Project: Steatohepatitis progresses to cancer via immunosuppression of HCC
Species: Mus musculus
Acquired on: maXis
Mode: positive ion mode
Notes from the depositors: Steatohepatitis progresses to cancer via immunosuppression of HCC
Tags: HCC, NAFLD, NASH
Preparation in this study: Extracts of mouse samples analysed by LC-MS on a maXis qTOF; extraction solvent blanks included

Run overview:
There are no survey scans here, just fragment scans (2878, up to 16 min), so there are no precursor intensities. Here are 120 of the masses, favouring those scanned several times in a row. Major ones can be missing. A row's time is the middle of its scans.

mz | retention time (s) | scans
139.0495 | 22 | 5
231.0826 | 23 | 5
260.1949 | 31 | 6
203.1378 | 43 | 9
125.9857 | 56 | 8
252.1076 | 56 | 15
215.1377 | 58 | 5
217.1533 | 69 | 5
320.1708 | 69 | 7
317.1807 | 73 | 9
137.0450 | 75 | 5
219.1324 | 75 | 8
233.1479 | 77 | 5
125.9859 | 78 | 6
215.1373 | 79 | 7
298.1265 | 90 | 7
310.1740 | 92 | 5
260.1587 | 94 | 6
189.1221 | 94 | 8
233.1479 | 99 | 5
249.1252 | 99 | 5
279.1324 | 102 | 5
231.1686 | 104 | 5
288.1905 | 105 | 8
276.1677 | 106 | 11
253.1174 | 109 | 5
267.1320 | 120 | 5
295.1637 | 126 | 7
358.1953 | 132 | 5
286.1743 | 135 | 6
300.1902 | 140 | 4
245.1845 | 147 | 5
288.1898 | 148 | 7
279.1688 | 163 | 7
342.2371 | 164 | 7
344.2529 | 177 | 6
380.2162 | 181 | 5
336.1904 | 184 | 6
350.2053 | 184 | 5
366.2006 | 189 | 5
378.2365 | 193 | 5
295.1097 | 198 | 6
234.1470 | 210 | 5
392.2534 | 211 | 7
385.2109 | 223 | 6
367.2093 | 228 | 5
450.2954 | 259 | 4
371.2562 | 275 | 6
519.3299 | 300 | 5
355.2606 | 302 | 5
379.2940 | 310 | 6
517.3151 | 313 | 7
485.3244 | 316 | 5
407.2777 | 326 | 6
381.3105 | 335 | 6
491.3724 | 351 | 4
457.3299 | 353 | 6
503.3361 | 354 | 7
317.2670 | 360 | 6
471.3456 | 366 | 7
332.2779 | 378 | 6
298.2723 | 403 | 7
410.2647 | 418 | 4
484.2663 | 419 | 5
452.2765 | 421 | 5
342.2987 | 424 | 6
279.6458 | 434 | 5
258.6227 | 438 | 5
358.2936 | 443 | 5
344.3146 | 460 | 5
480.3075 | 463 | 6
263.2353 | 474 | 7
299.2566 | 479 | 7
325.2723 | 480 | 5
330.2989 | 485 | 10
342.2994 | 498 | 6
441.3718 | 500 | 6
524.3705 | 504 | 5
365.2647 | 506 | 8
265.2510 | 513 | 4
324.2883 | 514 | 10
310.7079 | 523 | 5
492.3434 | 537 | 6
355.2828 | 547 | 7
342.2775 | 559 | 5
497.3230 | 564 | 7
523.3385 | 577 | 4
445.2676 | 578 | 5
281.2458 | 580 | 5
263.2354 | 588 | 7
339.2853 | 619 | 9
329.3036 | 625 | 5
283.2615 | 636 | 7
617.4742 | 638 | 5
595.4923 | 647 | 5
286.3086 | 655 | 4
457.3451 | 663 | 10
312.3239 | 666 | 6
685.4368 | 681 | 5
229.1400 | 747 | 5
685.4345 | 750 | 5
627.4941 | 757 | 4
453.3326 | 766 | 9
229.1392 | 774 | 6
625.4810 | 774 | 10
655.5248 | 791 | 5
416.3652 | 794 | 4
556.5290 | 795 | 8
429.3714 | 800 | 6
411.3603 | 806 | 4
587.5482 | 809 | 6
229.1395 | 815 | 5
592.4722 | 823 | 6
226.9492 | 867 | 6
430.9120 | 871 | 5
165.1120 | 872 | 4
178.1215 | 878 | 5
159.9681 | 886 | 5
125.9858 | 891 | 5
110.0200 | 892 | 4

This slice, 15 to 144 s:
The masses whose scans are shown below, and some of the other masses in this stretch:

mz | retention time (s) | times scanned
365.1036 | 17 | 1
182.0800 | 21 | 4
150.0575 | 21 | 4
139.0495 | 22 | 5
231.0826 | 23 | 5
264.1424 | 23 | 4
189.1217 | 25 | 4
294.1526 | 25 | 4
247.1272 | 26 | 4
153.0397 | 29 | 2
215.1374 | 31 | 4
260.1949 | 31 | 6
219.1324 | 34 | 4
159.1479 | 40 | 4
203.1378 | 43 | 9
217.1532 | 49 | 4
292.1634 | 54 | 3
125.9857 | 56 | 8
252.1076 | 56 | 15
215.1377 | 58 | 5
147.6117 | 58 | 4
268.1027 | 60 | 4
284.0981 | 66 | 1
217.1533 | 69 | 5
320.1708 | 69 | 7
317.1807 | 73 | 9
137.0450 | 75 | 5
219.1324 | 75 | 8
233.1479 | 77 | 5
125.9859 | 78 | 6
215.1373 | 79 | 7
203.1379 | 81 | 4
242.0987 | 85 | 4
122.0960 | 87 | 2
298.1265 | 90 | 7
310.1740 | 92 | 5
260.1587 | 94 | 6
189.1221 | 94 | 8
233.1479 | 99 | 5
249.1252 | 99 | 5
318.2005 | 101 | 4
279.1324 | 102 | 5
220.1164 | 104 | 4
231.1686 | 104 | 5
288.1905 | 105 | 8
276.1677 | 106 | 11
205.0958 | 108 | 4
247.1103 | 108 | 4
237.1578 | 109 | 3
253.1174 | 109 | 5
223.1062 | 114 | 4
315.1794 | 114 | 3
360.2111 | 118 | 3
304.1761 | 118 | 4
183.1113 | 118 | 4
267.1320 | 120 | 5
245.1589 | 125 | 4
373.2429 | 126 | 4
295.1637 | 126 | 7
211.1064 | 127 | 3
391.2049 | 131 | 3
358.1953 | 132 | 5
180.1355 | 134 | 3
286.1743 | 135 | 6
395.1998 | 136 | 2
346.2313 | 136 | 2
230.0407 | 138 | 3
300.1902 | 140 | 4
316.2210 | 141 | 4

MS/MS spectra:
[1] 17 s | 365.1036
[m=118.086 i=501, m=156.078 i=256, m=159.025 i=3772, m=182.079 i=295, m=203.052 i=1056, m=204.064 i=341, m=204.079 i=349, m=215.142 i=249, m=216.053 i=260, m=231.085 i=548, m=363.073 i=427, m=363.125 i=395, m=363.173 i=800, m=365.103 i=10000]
Best ion formula, uncertain: C12H22NaO11+. A better scan would help confirm this. (p = 0.85).
Peak formulas, by exact mass:
  365.103 C12H22NaO11+ precursor
  231.085 C10H15O6+
  203.052 C6H12NaO6+
  159.025 C4H8NaO5+

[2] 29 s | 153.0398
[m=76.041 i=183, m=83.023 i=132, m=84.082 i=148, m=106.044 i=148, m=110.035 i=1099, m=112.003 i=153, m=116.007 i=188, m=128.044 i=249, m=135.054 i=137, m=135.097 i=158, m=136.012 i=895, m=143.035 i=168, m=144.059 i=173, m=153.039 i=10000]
Likely formula C5H4N4O2 ([M+H]+, ion C5H5N4O2+). (p = 0.95).
Peak formulas, by exact mass:
  153.039 C5H5N4O2+ precursor
  110.035 C4H4N3O+ (loss of HNCO)
  83.023 C3H3N2O+ (loss of C2H2N2O)
Candidates for C5H4N4O2 [M+H]+, with the chance of each:
  Oxypurinol, O=c1nc2[nH][nH]cc-2c(=O)[nH]1 (0.43)
  other (0.57)

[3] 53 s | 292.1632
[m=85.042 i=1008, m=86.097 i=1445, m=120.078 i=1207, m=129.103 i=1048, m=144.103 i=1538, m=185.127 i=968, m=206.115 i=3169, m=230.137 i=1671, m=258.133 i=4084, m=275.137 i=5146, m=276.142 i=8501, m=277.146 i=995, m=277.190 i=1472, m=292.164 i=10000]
Mass differences fit NH3 to 275.137. Small ions: 129.103 C6H13N2O+, 86.097 C5H12N+. No confident formula. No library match.

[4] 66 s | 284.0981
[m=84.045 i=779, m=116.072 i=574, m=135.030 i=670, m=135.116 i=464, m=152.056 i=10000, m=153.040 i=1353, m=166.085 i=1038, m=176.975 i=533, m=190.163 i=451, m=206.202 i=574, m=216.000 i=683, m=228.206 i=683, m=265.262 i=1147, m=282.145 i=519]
Likely formula C10H13N5O5 ([M+H]+, ion C10H14N5O5+). (p = 0.91). Likely class: Purine nucleosides.
Peak formulas, by exact mass:
  153.040 C5H5N4O2+
  152.056 C5H6N5O+
  135.030 C5H3N4O+
  84.045 C4H6NO+
Candidates for C10H13N5O5 [M+H]+, with the chance of each:
  Guanosine, Nc1nc2c(ncn2C2OC(CO)C(O)C2O)c(=O)[nH]1 (0.13)
  Crotonoside, Nc1nc(O)nc2c1ncn2C1OC(CO)C(O)C1O (0.04)
  other (0.83)

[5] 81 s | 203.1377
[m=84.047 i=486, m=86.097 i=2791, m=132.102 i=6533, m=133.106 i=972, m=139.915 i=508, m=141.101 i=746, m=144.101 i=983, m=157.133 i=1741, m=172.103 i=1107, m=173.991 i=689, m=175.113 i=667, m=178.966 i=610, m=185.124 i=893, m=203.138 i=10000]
Likely formula C9H18N2O3 ([M+H]+, ion C9H19N2O3+). (p = 1.00).
Peak formulas, by exact mass:
  203.138 C9H19N2O3+ precursor
  157.133 C8H17N2O+ (loss of CH2O2)
  144.101 C7H14NO2+ (loss of C2H5NO)
  141.101 C7H13N2O+ (loss of C2H6O2)
  132.102 C6H14NO2+ (loss of C3H5NO)
Candidates for C9H18N2O3 [M+H]+, with the chance of each:
  Ala-Leu, CC(C)CC(NC(=O)C(C)N)C(=O)O (0.34)
  Ala-Ile, CCC(C)C(NC(=O)C(C)N)C(=O)O (0.15)
  2-(3-aminopropanoylamino)-3-methylpentanoic acid, CCC(C)C(NC(=O)CCN)C(=O)O (0.03)
  other (0.48)

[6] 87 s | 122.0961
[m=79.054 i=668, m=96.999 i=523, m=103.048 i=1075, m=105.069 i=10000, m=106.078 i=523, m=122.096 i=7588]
The ion is C8H12N+. (p = 1.00). Likely class: Benzene and substituted derivatives.
Peak formulas, by exact mass:
  122.096 C8H12N+ precursor
  105.069 C8H9+ (loss of NH3)
  79.054 C6H7+ (loss of C2H5N)

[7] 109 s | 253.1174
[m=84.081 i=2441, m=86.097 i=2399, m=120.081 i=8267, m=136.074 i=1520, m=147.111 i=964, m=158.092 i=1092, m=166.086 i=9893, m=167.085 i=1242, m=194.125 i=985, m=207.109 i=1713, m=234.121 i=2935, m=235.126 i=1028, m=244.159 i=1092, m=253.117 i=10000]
Likely formula C12H16N2O4 ([M+H]+, ion C12H17N2O4+). (p = 0.92). Likely class: Carboxylic acids and derivatives.
Peak formulas, by exact mass:
  253.117 C12H17N2O4+ precursor
  166.086 C9H12NO2+ (loss of C3H5NO2)
  136.074 C8H10NO+
  120.081 C8H10N+
  86.097 C5H12N+
  84.081 C5H10N+
Candidates for C12H16N2O4 [M+H]+, with the chance of each:
  Ser-phe, NC(CO)C(=O)NC(Cc1ccccc1)C(=O)O (0.18)
  other (0.82)

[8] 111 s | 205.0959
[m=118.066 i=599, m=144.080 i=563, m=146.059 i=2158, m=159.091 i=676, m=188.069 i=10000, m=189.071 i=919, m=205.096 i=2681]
[M+H]+ of Tryptophan (C11H12N2O2); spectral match. C(=O)(O)C(N)Cc1c[nH]c2ccccc12 Alternative with the same formula: O=C(O)CNCc1c[nH]c2ccccc12. Belongs to Organoheterocyclic compounds / Indoles and derivatives.
Peak formulas, by exact mass:
  205.096 C11H13N2O2+ precursor
  188.069 C11H10NO2+ (loss of NH3)
  159.091 C10H11N2+ (loss of CH2O2)
  146.059 C9H8NO+ (loss of C2H5NO)
  144.080 C10H10N+ (loss of CH3NO2)
  118.066 C8H8N+ (loss of C3H5NO2)

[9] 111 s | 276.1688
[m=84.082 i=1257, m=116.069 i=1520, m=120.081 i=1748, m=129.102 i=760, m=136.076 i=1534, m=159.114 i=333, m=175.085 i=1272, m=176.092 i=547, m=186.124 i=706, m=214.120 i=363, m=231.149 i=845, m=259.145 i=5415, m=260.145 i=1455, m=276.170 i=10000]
The ion is C15H22N3O2+. (p = 1.00).
Peak formulas, by exact mass:
  276.170 C15H22N3O2+ precursor
  259.145 C15H19N2O2+ (loss of NH3)
  231.149 C14H19N2O+ (loss of CH3NO)
  214.120 C14H16NO+ (loss of CH6N2O)
  175.085 C10H11N2O+
  136.076 C8H10NO+
  129.102 C6H13N2O+
  120.081 C8H10N+
  116.069 C5H10NO2+
  84.082 C5H10N+
Candidates for C15H21N3O2 [M+H]+, with the chance of each:
  3-(4-aminobutyl)-6-benzylpiperazine-2,5-dione, NCCCCC1NC(=O)C(Cc2ccccc2)NC1=O (0.41)
  other (0.59)

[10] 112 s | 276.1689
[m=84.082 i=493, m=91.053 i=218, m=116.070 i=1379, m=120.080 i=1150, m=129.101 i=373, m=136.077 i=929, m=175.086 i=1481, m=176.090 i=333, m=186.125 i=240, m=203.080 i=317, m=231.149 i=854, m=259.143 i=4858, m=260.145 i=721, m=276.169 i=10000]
The ion is C15H22N3O2+. (p = 0.99). Likely class: Carboxylic acids and derivatives.
Peak formulas, by exact mass:
  276.169 C15H22N3O2+ precursor
  259.143 C15H19N2O2+ (loss of NH3)
  231.149 C14H19N2O+ (loss of CH3NO)
  203.080 C11H11N2O2+ (loss of C4H11N)
  186.125 C13H16N+ (loss of C2H6N2O2)
  175.086 C10H11N2O+
  129.101 C6H13N2O+
  120.080 C8H10N+
  116.070 C5H10NO2+
  91.053 C7H7+
  84.082 C5H10N+
Candidates for C15H21N3O2 [M+H]+, with the chance of each:
  3-(4-aminobutyl)-6-benzylpiperazine-2,5-dione, NCCCCC1NC(=O)C(Cc2ccccc2)NC1=O (0.21)
  CC(C)C1(C)N=C(C(N)Cc2ccc(O)cc2)NC1=O (0.06)
  other (0.73)

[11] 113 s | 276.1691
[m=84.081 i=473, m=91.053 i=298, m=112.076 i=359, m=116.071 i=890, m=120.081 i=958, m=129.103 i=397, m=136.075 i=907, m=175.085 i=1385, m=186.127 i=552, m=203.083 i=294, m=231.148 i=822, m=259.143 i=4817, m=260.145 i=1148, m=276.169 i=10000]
The ion is C15H22N3O2+. (p = 1.00). Likely class: Carboxylic acids and derivatives.
Peak formulas, by exact mass:
  276.169 C15H22N3O2+ precursor
  259.143 C15H19N2O2+ (loss of NH3)
  231.148 C14H19N2O+ (loss of CH3NO)
  186.127 C13H16N+ (loss of C2H6N2O2)
  175.085 C10H11N2O+
  136.075 C8H10NO+
  129.103 C6H13N2O+
  120.081 C8H10N+
  116.071 C5H10NO2+
  112.076 C6H10NO+
  91.053 C7H7+
  84.081 C5H10N+
Candidates for C15H21N3O2 [M+H]+, with the chance of each:
  3-(4-aminobutyl)-6-benzylpiperazine-2,5-dione, NCCCCC1NC(=O)C(Cc2ccccc2)NC1=O (0.41)
  other (0.59)

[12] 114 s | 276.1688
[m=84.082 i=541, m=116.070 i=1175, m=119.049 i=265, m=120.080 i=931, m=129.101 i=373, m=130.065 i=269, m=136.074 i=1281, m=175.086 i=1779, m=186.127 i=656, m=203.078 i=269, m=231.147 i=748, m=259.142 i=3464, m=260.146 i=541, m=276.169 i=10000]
The ion is C15H22N3O2+. (p = 0.99).
Peak formulas, by exact mass:
  276.169 C15H22N3O2+ precursor
  259.142 C15H19N2O2+ (loss of NH3)
  231.147 C14H19N2O+ (loss of CH3NO)
  186.127 C13H16N+ (loss of C2H6N2O2)
  175.086 C10H11N2O+
  136.074 C8H10NO+
  130.065 C9H8N+
  129.101 C6H13N2O+
  120.080 C8H10N+
  119.049 C8H7O+
  116.070 C5H10NO2+
Candidates for C15H21N3O2 [M+H]+, with the chance of each:
  3-(4-aminobutyl)-6-benzylpiperazine-2,5-dione, NCCCCC1NC(=O)C(Cc2ccccc2)NC1=O (0.22)
  CC(C)C1(C)N=C(C(N)Cc2ccc(O)cc2)NC1=O (0.06)
  other (0.72)

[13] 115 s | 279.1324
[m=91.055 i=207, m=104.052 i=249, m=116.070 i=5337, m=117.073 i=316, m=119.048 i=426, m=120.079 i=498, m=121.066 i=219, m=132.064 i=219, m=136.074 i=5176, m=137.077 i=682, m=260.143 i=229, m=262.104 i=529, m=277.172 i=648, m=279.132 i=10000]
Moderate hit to tyrosyl-proline, C(c1ccc(O)cc1)C(N)C(=O)N1CCCC1C(=O)O; C14H18N2O4 as [M+H]+. The formula is firmer than the structure.
Peak formulas, by exact mass:
  279.132 C14H19N2O4+ precursor
  262.104 C14H16NO4+ (loss of NH3)
  136.074 C8H10NO+
  120.079 C8H10N+
  119.048 C8H7O+
  116.070 C5H10NO2+

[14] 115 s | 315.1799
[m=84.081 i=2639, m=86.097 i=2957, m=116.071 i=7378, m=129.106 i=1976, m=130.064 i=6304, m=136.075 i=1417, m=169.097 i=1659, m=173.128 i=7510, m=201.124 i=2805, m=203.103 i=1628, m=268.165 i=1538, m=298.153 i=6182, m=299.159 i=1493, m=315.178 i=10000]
Best ion formula, uncertain: C17H23N4O2+. (p = 0.59).
Peak formulas, by exact mass:
  315.178 C17H23N4O2+ precursor
  298.153 C17H20N3O2+ (loss of NH3)
  173.128 C8H17N2O2+
  169.097 C8H13N2O2+
  136.075 C8H10NO+
  130.064 C9H8N+
  116.071 C5H10NO2+
  86.097 C5H12N+
  84.081 C5H10N+

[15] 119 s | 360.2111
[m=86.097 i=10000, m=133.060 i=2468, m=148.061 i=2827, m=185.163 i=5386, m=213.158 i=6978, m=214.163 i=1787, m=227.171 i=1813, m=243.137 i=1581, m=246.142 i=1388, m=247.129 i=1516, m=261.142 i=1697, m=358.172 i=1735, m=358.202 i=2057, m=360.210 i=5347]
Likely formula C16H29N3O6 ([M+H]+, ion C16H30N3O6+). (p = 0.99).
Peak formulas, by exact mass:
  360.210 C16H30N3O6+ precursor
  261.142 C11H21N2O5+ (loss of C5H9NO)
  247.129 C10H19N2O5+
  246.142 C10H20N3O4+
  213.158 C11H21N2O2+
  185.163 C10H21N2O+
  133.060 C4H9N2O3+
  86.097 C5H12N+
Candidates for C16H29N3O6 [M+H]+, with the chance of each:
  Leu-Val-Glu, CC(C)CC(N)C(=O)NC(C(=O)NC(CCC(=O)O)C(=O)O)C(C)C (0.06)
  Val-Leu-Glu, CC(C)CC(NC(=O)C(N)C(C)C)C(=O)NC(CCC(=O)O)C(=O)O (0.04)
  Ile-Val-Glu, CCC(C)C(N)C(=O)NC(C(=O)NC(CCC(=O)O)C(=O)O)C(C)C (0.04)
  other (0.86)

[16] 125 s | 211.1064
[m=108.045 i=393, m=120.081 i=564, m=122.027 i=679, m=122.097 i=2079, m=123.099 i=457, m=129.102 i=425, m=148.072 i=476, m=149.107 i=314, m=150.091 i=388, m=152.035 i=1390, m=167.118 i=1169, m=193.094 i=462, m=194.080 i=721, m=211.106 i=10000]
The ion is C10H15N2O3+. (p = 1.00).
Peak formulas, by exact mass:
  211.106 C10H15N2O3+ precursor
  194.080 C10H12NO3+ (loss of NH3)
  193.094 C10H13N2O2+ (loss of H2O)
  167.118 C9H15N2O+ (loss of CO2)
  150.091 C9H12NO+ (loss of CH3NO2)
  149.107 C9H13N2+ (loss of CH2O3)
  129.102 C6H13N2O+ (loss of C4H2O2)
  122.097 C8H12N+ (loss of C2H3NO3)
  120.081 C8H10N+ (loss of C2H5NO3)
  108.045 C6H6NO+
Candidates for C10H14N2O3 [M+H]+, with the chance of each:
  NCCCCn1c(C=O)ccc1C(=O)O (in silico) (0.17)
  other (0.83)

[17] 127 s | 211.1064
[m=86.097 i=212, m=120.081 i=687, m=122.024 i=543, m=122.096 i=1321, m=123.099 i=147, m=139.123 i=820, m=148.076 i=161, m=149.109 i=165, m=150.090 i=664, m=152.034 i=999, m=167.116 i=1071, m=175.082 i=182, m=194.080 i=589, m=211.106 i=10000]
Likely formula C10H14N2O3 ([M+H]+, ion C10H15N2O3+). (p = 0.72).
Peak formulas, by exact mass:
  211.106 C10H15N2O3+ precursor
  194.080 C10H12NO3+ (loss of NH3)
  167.116 C9H15N2O+ (loss of CO2)
  152.034 C7H6NO3+ (loss of C3H9N)
  150.090 C9H12NO+ (loss of CH3NO2)
  139.123 C8H15N2+ (loss of C2O3)
  122.096 C8H12N+ (loss of C2H3NO3)
  122.024 C6H4NO2+ (loss of C4H11NO)
  120.081 C8H10N+ (loss of C2H5NO3)
  86.097 C5H12N+
Candidates for C10H14N2O3 [M+H]+, with the chance of each:
  NCCCCn1c(C=O)ccc1C(=O)O (in silico) (0.17)
  other (0.83)

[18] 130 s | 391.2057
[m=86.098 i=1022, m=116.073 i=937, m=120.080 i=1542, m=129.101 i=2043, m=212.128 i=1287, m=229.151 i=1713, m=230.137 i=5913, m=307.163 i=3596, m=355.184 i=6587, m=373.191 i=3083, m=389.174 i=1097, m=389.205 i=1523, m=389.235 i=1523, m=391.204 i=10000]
Likely formula C17H30N2O8 ([M+H]+, ion C17H31N2O8+). (p = 0.92). Likely class: Carboxylic acids and derivatives.
Peak formulas, by exact mass:
  391.204 C17H31N2O8+ precursor
  355.184 C17H27N2O6+ (loss of 2 H2O)
  307.163 C16H23N2O4+
  230.137 C11H20NO4+
  229.151 C11H21N2O3+
  212.128 C11H18NO3+
  129.101 C6H13N2O+
  120.080 C8H10N+

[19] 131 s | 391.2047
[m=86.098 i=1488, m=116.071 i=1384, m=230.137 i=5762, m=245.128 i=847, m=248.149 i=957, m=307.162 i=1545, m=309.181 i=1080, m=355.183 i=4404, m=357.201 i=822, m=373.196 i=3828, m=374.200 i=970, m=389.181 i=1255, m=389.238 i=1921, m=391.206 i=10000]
Likely formula C17H30N2O8 ([M+H]+, ion C17H31N2O8+). (p = 0.92). Likely class: Carboxylic acids and derivatives.
Peak formulas, by exact mass:
  391.206 C17H31N2O8+ precursor
  373.196 C17H29N2O7+ (loss of H2O)
  355.183 C17H27N2O6+ (loss of 2 H2O)
  309.181 C16H25N2O4+
  307.162 C16H23N2O4+
  248.149 C11H22NO5+
  245.128 C14H17N2O2+
  230.137 C11H20NO4+
  116.071 C5H10NO2+

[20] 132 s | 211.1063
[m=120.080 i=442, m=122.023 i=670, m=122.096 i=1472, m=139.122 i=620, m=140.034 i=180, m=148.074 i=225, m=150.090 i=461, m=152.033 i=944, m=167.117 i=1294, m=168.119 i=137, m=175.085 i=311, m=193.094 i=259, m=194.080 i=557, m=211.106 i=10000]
Likely formula C10H14N2O3 ([M+H]+, ion C10H15N2O3+). (p = 0.73).
Peak formulas, by exact mass:
  211.106 C10H15N2O3+ precursor
  194.080 C10H12NO3+ (loss of NH3)
  175.085 C10H11N2O+ (loss of 2 H2O)
  167.117 C9H15N2O+ (loss of CO2)
  152.033 C7H6NO3+ (loss of C3H9N)
  150.090 C9H12NO+ (loss of CH3NO2)
  148.074 C9H10NO+ (loss of CH5NO2)
  140.034 C6H6NO3+ (loss of C4H9N)
  139.122 C8H15N2+ (loss of C2O3)
  122.096 C8H12N+ (loss of C2H3NO3)
  122.023 C6H4NO2+ (loss of C4H11NO)
  120.080 C8H10N+ (loss of C2H5NO3)
Candidates for C10H14N2O3 [M+H]+, with the chance of each:
  NCCCCn1c(C=O)ccc1C(=O)O (in silico) (0.17)
  other (0.83)

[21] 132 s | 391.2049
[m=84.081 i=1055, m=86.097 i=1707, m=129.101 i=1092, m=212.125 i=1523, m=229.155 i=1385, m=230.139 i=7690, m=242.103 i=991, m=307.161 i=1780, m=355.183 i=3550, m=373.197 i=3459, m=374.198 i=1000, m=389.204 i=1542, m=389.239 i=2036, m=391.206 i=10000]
Likely formula C17H30N2O8 ([M+H]+, ion C17H31N2O8+). (p = 0.92). Likely class: Carboxylic acids and derivatives.
Peak formulas, by exact mass:
  391.206 C17H31N2O8+ precursor
  373.197 C17H29N2O7+ (loss of H2O)
  355.183 C17H27N2O6+ (loss of 2 H2O)
  230.139 C11H20NO4+
  229.155 C11H21N2O3+
  129.101 C6H13N2O+
  86.097 C5H12N+
  84.081 C5H10N+

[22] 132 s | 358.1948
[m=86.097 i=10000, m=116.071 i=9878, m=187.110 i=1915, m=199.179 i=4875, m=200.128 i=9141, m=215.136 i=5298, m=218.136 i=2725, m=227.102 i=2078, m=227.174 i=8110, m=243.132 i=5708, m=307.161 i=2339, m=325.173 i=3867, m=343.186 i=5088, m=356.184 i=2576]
Likely formula C16H27N3O6 ([M+H]+, ion C16H28N3O6+). (p = 0.94).
Peak formulas, by exact mass:
  243.132 C11H19N2O4+
  227.174 C12H23N2O2+
  227.102 C10H15N2O4+
  218.136 C10H20NO4+
  200.128 C10H18NO3+
  199.179 C11H23N2O+
  187.110 C13H15O+
  86.097 C5H12N+

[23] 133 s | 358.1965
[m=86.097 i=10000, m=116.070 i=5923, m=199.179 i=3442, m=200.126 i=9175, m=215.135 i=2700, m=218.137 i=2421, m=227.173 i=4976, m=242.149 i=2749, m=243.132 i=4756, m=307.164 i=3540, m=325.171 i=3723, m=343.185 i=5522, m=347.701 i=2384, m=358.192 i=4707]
Likely formula C16H27N3O6 ([M+H]+, ion C16H28N3O6+). (p = 0.94).
Peak formulas, by exact mass:
  358.192 C16H28N3O6+ precursor
  243.132 C11H19N2O4+
  242.149 C11H20N3O3+
  227.173 C12H23N2O2+
  218.137 C10H20NO4+
  200.126 C10H18NO3+
  199.179 C11H23N2O+
  116.070 C5H10NO2+
  86.097 C5H12N+

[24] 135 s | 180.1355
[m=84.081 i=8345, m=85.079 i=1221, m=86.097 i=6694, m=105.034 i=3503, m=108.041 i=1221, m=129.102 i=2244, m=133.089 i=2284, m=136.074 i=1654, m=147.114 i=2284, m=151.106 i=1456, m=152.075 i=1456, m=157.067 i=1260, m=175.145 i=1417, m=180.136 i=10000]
Small ions: 86.097 C5H12N+, 84.081 C5H10N+. No confident formula. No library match.

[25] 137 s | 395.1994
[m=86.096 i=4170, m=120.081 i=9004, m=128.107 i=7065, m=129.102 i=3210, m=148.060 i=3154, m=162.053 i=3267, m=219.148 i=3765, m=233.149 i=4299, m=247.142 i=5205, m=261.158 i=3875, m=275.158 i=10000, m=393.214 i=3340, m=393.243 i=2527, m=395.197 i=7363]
Mass differences fit C6H10O5 to 233.149. Small ions: 120.081 C8H10N+, 86.096 C5H12N+. No confident formula. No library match.

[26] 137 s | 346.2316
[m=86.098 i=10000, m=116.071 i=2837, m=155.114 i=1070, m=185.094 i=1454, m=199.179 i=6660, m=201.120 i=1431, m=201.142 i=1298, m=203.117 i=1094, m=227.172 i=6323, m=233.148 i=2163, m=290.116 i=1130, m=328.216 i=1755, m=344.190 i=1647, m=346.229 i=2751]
Likely formula C16H31N3O5 ([M+H]+, ion C16H32N3O5+). A better scan would help confirm this. (p = 0.91).
Peak formulas, by exact mass:
  346.229 C16H32N3O5+ precursor
  233.148 C10H21N2O4+
  227.172 C12H23N2O2+
  199.179 C11H23N2O+
  116.071 C5H10NO2+

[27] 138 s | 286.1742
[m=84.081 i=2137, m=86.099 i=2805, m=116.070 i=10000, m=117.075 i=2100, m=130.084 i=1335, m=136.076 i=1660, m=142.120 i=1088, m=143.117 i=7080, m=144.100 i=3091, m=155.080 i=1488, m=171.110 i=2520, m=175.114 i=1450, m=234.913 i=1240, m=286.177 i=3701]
Likely formula C13H23N3O4 ([M+H]+, ion C13H24N3O4+). (p = 0.93). Likely class: Carboxylic acids and derivatives.
Peak formulas, by exact mass:
  286.177 C13H24N3O4+ precursor
  155.080 C7H11N2O2+
  143.117 C7H15N2O+
  136.076 C8H10NO+
  116.070 C5H10NO2+
  84.081 C5H10N+
Candidates for C13H23N3O4 [M+H]+, with the chance of each:
  CC(C)CC(N)C(=O)NCC(=O)N1CCCC1C(=O)O (0.14)
  Gly-Leu-Pro, CC(C)CC(NC(=O)CN)C(=O)N1CCCC1C(=O)O (0.12)
  Ile-Gly-Pro, CCC(C)C(N)C(=O)NCC(=O)N1CCCC1C(=O)O (0.11)
  Ala-Val-Pro, CC(N)C(=O)NC(C(=O)N1CCCC1C(=O)O)C(C)C (0.09)
  Gly-Ile-Pro, CCC(C)C(NC(=O)CN)C(=O)N1CCCC1C(=O)O (0.07)
  other (0.47)

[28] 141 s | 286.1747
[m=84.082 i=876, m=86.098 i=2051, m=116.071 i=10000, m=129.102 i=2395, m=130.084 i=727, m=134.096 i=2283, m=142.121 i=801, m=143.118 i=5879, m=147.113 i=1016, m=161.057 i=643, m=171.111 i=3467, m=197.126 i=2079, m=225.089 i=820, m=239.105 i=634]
Likely formula C13H23N3O4 ([M+H]+, ion C13H24N3O4+). (p = 0.90). Likely class: Carboxylic acids and derivatives.
Peak formulas, by exact mass:
  197.126 C10H17N2O2+ (loss of C3H7NO2)
  171.111 C8H15N2O2+
  161.057 C10H9O2+
  147.113 C6H15N2O2+
  143.118 C7H15N2O+
  142.121 C8H16NO+
  134.096 C9H12N+
  130.084 C6H12NO2+
  129.102 C6H13N2O+
  116.071 C5H10NO2+
Candidates for C13H23N3O4 [M+H]+, with the chance of each:
  Gly-Leu-Pro, CC(C)CC(NC(=O)CN)C(=O)N1CCCC1C(=O)O (0.15)
  CC(C)CC(N)C(=O)NCC(=O)N1CCCC1C(=O)O (0.09)
  Ala-Val-Pro, CC(N)C(=O)NC(C(=O)N1CCCC1C(=O)O)C(C)C (0.09)
  Gly-Ile-Pro, CCC(C)C(NC(=O)CN)C(=O)N1CCCC1C(=O)O (0.08)
  Val-Ala-Pro, CC(NC(=O)C(N)C(C)C)C(=O)N1CCCC1C(=O)O (0.04)
  other (0.55)

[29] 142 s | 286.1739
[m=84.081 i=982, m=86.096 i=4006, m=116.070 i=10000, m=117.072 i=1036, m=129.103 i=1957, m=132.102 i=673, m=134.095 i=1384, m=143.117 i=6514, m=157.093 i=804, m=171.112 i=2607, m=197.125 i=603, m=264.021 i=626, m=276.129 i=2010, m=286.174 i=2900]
Likely formula C13H23N3O4 ([M+H]+, ion C13H24N3O4+). (p = 0.94). Likely class: Carboxylic acids and derivatives.
Peak formulas, by exact mass:
  286.174 C13H24N3O4+ precursor
  171.112 C8H15N2O2+
  143.117 C7H15N2O+
  134.095 C9H12N+
  132.102 C6H14NO2+
  129.103 C6H13N2O+
  116.070 C5H10NO2+
  86.096 C5H12N+
  84.081 C5H10N+
Candidates for C13H23N3O4 [M+H]+, with the chance of each:
  Gly-Ile-Pro, CCC(C)C(NC(=O)CN)C(=O)N1CCCC1C(=O)O (0.50)
  Gly-Leu-Pro, CC(C)CC(NC(=O)CN)C(=O)N1CCCC1C(=O)O (0.07)
  other (0.43)

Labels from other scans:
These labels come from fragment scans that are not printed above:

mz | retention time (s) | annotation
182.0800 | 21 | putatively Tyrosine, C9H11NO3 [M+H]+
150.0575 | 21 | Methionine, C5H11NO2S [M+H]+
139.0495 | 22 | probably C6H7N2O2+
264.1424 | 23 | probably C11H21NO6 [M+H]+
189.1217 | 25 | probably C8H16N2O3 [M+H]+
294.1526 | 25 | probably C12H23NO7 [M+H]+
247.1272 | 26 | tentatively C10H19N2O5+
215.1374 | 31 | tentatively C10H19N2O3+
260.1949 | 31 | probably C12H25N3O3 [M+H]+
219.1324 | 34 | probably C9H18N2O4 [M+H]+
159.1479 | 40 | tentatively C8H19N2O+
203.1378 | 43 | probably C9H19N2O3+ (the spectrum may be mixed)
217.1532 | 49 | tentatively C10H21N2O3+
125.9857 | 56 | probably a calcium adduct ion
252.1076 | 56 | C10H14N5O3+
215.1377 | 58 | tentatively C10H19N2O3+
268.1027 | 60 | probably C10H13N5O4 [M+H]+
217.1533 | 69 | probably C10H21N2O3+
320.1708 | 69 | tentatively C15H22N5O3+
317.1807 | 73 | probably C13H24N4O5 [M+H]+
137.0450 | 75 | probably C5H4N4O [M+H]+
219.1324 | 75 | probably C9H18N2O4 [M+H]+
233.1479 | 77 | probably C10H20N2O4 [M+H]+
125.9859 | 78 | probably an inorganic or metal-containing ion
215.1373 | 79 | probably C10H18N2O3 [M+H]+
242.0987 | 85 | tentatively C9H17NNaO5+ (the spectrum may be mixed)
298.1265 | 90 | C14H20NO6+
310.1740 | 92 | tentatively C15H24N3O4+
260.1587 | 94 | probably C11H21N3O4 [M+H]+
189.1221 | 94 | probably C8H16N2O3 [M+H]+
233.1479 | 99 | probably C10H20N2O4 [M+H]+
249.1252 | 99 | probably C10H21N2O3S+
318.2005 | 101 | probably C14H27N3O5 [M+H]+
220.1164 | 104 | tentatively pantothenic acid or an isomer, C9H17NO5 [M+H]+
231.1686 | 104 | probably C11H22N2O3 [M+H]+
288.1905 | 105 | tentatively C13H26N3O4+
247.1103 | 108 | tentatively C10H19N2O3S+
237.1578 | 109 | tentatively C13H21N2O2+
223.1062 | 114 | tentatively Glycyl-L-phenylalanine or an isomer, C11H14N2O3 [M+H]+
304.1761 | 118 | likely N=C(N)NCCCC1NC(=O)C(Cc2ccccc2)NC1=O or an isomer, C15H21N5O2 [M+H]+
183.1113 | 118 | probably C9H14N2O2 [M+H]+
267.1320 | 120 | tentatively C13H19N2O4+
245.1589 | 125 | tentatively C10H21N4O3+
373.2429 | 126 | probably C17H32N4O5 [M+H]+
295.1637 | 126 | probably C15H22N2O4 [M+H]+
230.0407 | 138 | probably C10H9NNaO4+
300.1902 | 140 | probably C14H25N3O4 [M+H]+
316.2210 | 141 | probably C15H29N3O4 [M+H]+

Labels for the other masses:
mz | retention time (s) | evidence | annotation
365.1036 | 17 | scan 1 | tentatively C12H22NaO11+
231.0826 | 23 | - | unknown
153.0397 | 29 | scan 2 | probably C5H4N4O2 [M+H]+
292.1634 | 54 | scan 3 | unknown
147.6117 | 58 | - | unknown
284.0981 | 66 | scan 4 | probably C10H13N5O5 [M+H]+
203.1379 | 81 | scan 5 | probably C9H18N2O3 [M+H]+
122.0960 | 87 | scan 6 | C8H12N+
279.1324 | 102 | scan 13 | tentatively tyrosyl-proline or an isomer, C14H18N2O4 [M+H]+
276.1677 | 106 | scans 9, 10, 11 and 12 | C15H22N3O2+
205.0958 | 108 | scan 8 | putatively Tryptophan or an isomer, C11H12N2O2 [M+H]+
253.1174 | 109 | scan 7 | probably C12H16N2O4 [M+H]+
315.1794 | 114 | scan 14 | tentatively C17H23N4O2+
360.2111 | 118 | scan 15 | probably C16H29N3O6 [M+H]+
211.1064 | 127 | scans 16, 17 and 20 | probably C10H14N2O3 [M+H]+
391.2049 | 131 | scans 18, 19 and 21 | probably C17H30N2O8 [M+H]+
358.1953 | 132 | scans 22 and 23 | probably C16H27N3O6 [M+H]+
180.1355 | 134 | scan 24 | unknown
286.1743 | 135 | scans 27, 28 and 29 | probably C13H23N3O4 [M+H]+
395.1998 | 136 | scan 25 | unknown
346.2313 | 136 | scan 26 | probably C16H31N3O5 [M+H]+